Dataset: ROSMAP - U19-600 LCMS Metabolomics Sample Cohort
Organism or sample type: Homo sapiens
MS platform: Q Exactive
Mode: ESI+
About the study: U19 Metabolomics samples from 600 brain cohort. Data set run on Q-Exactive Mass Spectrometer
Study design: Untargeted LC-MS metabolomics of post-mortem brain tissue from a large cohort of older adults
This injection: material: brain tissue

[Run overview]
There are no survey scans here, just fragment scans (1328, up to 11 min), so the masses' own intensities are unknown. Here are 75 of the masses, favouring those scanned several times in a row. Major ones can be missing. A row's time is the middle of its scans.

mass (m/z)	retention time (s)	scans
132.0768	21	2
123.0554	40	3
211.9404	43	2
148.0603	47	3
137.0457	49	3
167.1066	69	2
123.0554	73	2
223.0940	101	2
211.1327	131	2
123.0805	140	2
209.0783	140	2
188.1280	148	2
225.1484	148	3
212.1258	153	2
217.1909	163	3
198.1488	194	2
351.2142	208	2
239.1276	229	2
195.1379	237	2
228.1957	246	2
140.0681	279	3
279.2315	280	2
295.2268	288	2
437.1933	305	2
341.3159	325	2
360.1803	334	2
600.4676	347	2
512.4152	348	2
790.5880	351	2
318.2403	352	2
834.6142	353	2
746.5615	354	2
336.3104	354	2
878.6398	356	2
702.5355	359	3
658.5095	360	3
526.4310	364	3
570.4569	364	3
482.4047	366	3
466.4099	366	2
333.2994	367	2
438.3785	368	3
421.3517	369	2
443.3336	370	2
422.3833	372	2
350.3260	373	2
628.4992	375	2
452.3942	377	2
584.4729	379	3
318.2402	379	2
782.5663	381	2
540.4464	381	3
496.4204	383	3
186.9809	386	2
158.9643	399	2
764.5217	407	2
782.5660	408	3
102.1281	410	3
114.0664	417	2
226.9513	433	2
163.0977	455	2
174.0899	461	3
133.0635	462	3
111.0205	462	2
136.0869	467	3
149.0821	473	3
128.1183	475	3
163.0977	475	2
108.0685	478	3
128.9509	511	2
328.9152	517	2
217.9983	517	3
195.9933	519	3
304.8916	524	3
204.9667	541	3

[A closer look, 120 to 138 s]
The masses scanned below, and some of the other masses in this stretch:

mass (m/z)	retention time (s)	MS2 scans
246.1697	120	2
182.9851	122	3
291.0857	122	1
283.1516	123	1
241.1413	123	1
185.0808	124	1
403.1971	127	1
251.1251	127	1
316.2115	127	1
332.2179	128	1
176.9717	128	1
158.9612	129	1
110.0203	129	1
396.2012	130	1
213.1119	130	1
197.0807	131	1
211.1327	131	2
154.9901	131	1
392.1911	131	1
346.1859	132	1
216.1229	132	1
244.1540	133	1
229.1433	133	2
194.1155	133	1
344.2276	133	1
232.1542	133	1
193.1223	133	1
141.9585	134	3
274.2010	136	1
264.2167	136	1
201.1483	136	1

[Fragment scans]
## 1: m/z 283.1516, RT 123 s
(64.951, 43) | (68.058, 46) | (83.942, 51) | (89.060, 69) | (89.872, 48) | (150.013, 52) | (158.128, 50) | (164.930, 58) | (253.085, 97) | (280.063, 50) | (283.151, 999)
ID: Tentative composition C13H24NaO5+. A better scan would help confirm this.

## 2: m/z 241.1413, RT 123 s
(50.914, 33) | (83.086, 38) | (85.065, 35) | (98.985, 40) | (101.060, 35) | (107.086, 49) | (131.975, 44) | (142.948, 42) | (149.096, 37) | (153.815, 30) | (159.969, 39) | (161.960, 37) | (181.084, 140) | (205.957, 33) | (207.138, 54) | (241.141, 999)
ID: Tentative composition C11H22NaO4+. A better scan would help confirm this.

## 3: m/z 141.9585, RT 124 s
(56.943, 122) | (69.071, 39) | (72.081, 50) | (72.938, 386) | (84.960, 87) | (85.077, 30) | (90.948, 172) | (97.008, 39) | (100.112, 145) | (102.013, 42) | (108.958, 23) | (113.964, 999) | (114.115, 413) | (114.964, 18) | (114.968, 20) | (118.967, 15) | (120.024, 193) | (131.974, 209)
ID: Likely inorganic or metal-containing ion. Estimated probability 0.80.

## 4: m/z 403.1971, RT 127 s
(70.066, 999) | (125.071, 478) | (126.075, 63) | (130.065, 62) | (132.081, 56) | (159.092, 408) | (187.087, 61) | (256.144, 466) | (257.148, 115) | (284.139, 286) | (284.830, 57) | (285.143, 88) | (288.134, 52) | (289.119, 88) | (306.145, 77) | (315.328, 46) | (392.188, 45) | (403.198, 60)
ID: Likely CC(O)C(NC(=O)C(Cc1c[nH]c2ccccc12)NC(=O)C1CCCN1)C(=O)O or a close isomer (C20H26N4O5, [M+H]+). Estimated probability 0.73. Class: Carboxylic acids and derivatives.
Peak assignments:
m/z 70.066 C4H8N+
m/z 125.071 C6H9N2O+
m/z 130.065 C9H8N+
m/z 132.081 C9H10N+
m/z 159.092 C10H11N2+
m/z 187.087 C11H11N2O+
m/z 256.144 C15H18N3O+
m/z 284.139 C16H18N3O2+
m/z 288.134 C15H18N3O3+
m/z 289.119 C15H17N2O4+
m/z 306.145 C15H20N3O4+ (loss of C5H7NO)
m/z 403.198 precursor

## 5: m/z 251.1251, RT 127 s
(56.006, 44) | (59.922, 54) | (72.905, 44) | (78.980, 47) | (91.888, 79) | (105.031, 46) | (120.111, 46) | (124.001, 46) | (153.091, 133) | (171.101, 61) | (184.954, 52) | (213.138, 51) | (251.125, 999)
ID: Ion formula C12H20NaO4+; adduct and structure open. This ion alone may not settle the call.

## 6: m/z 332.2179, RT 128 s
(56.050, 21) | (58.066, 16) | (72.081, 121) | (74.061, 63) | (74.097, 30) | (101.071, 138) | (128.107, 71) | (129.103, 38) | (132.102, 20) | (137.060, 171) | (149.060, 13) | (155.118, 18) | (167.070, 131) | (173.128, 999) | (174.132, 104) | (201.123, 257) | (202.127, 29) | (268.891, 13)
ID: Likely formula C15H29N3O5 ([M+H]+, ion C15H30N3O5+). Estimated probability 0.97.
Peak assignments:
m/z 72.081 C4H10N+
m/z 74.061 C3H8NO+
m/z 101.071 C4H9N2O+
m/z 128.107 C7H14NO+
m/z 137.060 C8H9O2+
m/z 167.070 C9H11O3+
m/z 173.128 C8H17N2O2+
m/z 201.123 C9H17N2O3+
Ranked candidates for C15H29N3O5 [M+H]+:
Thr-Val-Leu, CC(C)CC(NC(=O)C(NC(=O)C(N)C(C)O)C(C)C)C(=O)O, p=0.21
Thr-Val-Ile, CCC(C)C(NC(=O)C(NC(=O)C(N)C(C)O)C(C)C)C(=O)O, p=0.09
none of these, p=0.70

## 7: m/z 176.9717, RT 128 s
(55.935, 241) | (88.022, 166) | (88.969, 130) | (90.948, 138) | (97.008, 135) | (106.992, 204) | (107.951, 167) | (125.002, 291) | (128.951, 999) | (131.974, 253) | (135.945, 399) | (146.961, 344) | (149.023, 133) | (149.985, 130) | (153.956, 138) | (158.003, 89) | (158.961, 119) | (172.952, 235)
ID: Likely inorganic or metal-containing ion. Estimated probability 0.80.

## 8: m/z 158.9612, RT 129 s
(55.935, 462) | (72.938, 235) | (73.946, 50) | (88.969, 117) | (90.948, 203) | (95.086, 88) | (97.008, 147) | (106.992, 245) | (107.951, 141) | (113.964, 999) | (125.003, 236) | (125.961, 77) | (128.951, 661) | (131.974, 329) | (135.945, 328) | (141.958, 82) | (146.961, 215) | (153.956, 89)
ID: Likely inorganic or metal-containing ion. Estimated probability 0.80.

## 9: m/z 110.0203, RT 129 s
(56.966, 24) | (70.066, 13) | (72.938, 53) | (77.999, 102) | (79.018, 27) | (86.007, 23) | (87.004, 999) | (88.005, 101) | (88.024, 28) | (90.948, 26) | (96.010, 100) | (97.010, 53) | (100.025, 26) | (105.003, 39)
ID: Likely inorganic or metal-containing ion. A better scan would help confirm this. Estimated probability 0.89.

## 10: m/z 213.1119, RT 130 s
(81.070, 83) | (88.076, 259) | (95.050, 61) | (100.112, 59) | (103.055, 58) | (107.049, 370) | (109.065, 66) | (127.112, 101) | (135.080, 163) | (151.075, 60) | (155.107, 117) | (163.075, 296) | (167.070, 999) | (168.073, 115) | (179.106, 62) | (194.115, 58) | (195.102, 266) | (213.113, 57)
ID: Tentatively 4-(3-hydroxypropyl)-2,6-dimethoxyphenol, COc1cc(CCCO)cc(OC)c1O (C11H16O4, [M+H]+). Estimated probability 0.65. Class: Phenols.
Peak assignments:
m/z 81.070 C6H9+
m/z 95.050 C6H7O+
m/z 103.055 C8H7+
m/z 107.049 C7H7O+
m/z 109.065 C7H9O+
m/z 127.112 C8H15O+ (loss of C3H2O3)
m/z 135.080 C9H11O+ (loss of C2H6O3)
m/z 151.075 C9H11O2+ (loss of C2H6O2)
m/z 155.107 C9H15O2+ (loss of C2H2O2)
m/z 163.075 C10H11O2+
m/z 167.070 C9H11O3+ (loss of C2H6O)
m/z 195.102 C11H15O3+ (loss of H2O)
m/z 213.113 precursor
Ranked candidates for C11H16O4 [M+H]+:
4-(3-hydroxypropyl)-2,6-dimethoxyphenol, COc1cc(CCCO)cc(OC)c1O, p=0.65
none of these, p=0.35

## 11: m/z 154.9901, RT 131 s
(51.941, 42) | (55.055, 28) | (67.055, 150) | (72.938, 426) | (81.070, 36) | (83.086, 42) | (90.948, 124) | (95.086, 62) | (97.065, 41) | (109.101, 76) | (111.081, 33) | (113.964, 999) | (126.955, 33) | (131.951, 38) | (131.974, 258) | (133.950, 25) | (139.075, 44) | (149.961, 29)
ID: Probably not a sample metabolite as such: iron adduct ion, FeC4H7N2O+. Estimated probability 0.94.

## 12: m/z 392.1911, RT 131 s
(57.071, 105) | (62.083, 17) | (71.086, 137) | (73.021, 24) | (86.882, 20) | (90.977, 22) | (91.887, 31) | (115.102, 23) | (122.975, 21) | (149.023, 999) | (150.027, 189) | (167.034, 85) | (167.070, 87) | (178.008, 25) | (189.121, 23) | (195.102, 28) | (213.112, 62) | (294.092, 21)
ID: Tentatively Dihydrosyringin, COc1cc(CCCO)cc(OC)c1OC1OC(CO)C(O)C(O)C1O or a related isomer (C17H26O9, [M+NH4]+). Estimated probability 0.52.
Peak assignments:
m/z 57.071 C4H9+
m/z 71.086 C5H11+
m/z 149.023 C8H5O3+
m/z 167.034 C8H7O4+
m/z 167.070 C9H11O3+
m/z 213.112 C11H17O4+
Ranked candidates for C17H26O9 [M+NH4]+:
Dihydrosyringin, COc1cc(CCCO)cc(OC)c1OC1OC(CO)C(O)C(O)C1O, p=0.34
none of these, p=0.66

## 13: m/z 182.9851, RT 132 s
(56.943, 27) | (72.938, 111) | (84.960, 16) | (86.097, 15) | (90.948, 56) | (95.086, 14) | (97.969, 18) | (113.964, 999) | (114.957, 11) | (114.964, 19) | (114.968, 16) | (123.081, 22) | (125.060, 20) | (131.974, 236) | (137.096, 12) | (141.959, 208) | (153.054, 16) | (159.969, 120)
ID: Likely inorganic or metal-containing ion. Estimated probability 0.80.

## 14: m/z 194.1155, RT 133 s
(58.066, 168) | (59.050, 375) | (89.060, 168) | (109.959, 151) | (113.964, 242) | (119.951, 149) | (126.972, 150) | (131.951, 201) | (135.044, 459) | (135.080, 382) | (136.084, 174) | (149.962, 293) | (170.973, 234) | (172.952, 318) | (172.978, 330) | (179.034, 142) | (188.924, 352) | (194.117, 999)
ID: Likely inorganic or metal-containing ion. A better scan would help confirm this. Estimated probability 0.78.

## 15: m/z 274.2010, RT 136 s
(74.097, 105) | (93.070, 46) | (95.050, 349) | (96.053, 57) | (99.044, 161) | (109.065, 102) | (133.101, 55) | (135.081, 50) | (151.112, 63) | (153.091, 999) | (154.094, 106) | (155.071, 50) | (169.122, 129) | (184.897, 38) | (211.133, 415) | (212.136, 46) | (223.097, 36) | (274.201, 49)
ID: Tentative composition C14H28NO4+. Estimated probability 0.72.
Peak assignments:
m/z 93.070 C7H9+
m/z 95.050 C6H7O+
m/z 99.044 C5H7O2+
m/z 109.065 C7H9O+
m/z 133.101 C10H13+
m/z 135.081 C9H11O+
m/z 169.122 C10H17O2+
m/z 211.133 C12H19O3+
m/z 274.201 precursor

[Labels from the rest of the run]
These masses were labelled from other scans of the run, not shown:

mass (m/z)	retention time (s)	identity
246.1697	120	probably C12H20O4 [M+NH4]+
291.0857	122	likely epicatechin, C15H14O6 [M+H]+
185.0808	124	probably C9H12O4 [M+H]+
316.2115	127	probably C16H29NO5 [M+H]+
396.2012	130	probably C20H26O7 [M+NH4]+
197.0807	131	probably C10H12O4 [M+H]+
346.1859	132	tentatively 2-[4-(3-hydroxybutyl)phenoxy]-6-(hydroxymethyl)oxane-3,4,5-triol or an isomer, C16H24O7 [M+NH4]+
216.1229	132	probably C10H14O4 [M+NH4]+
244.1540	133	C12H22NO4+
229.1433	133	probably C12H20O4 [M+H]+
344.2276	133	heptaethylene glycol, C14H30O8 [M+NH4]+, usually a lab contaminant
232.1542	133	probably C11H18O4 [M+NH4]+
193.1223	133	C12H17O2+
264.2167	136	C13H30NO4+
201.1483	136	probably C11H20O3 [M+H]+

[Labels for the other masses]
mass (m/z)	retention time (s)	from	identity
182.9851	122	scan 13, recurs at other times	probably an inorganic or metal-containing ion (perhaps background, or a peak's tail)
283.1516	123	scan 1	tentatively C13H24NaO5+
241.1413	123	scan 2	tentatively C11H22NaO4+
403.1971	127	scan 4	likely CC(O)C(NC(=O)C(Cc1c[nH]c2ccccc12)NC(=O)C1CCCN1)C(=O)O or an isomer, C20H26N4O5 [M+H]+
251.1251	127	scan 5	probably C12H20NaO4+
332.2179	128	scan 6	probably C15H29N3O5 [M+H]+
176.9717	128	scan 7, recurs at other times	probably an inorganic or metal-containing ion (perhaps background, or a peak's tail)
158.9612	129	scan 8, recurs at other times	probably an inorganic or metal-containing ion (perhaps background, or a peak's tail)
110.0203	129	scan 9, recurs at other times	probably an inorganic or metal-containing ion (perhaps background, or a peak's tail)
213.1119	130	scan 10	tentatively 4-(3-hydroxypropyl)-2,6-dimethoxyphenol, C11H16O4 [M+H]+
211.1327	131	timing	probably [M+H-H2O]+ of the molecule that gives 229.1433 (C12H20O4)
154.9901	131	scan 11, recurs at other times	probably an iron adduct ion (perhaps background, or a peak's tail)
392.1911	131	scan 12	tentatively Dihydrosyringin or an isomer, C17H26O9 [M+NH4]+
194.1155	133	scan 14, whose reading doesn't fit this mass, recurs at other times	unassigned (perhaps background, or a peak's tail)
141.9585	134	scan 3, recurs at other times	probably an inorganic or metal-containing ion (perhaps background, or a peak's tail)
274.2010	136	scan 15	tentatively C14H28NO4+

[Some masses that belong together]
- At 133 s, 2 masses probably come from one molecule, C12H20O4: 229.1433 [M+H]+ and 211.1327 [M+H-H2O]+.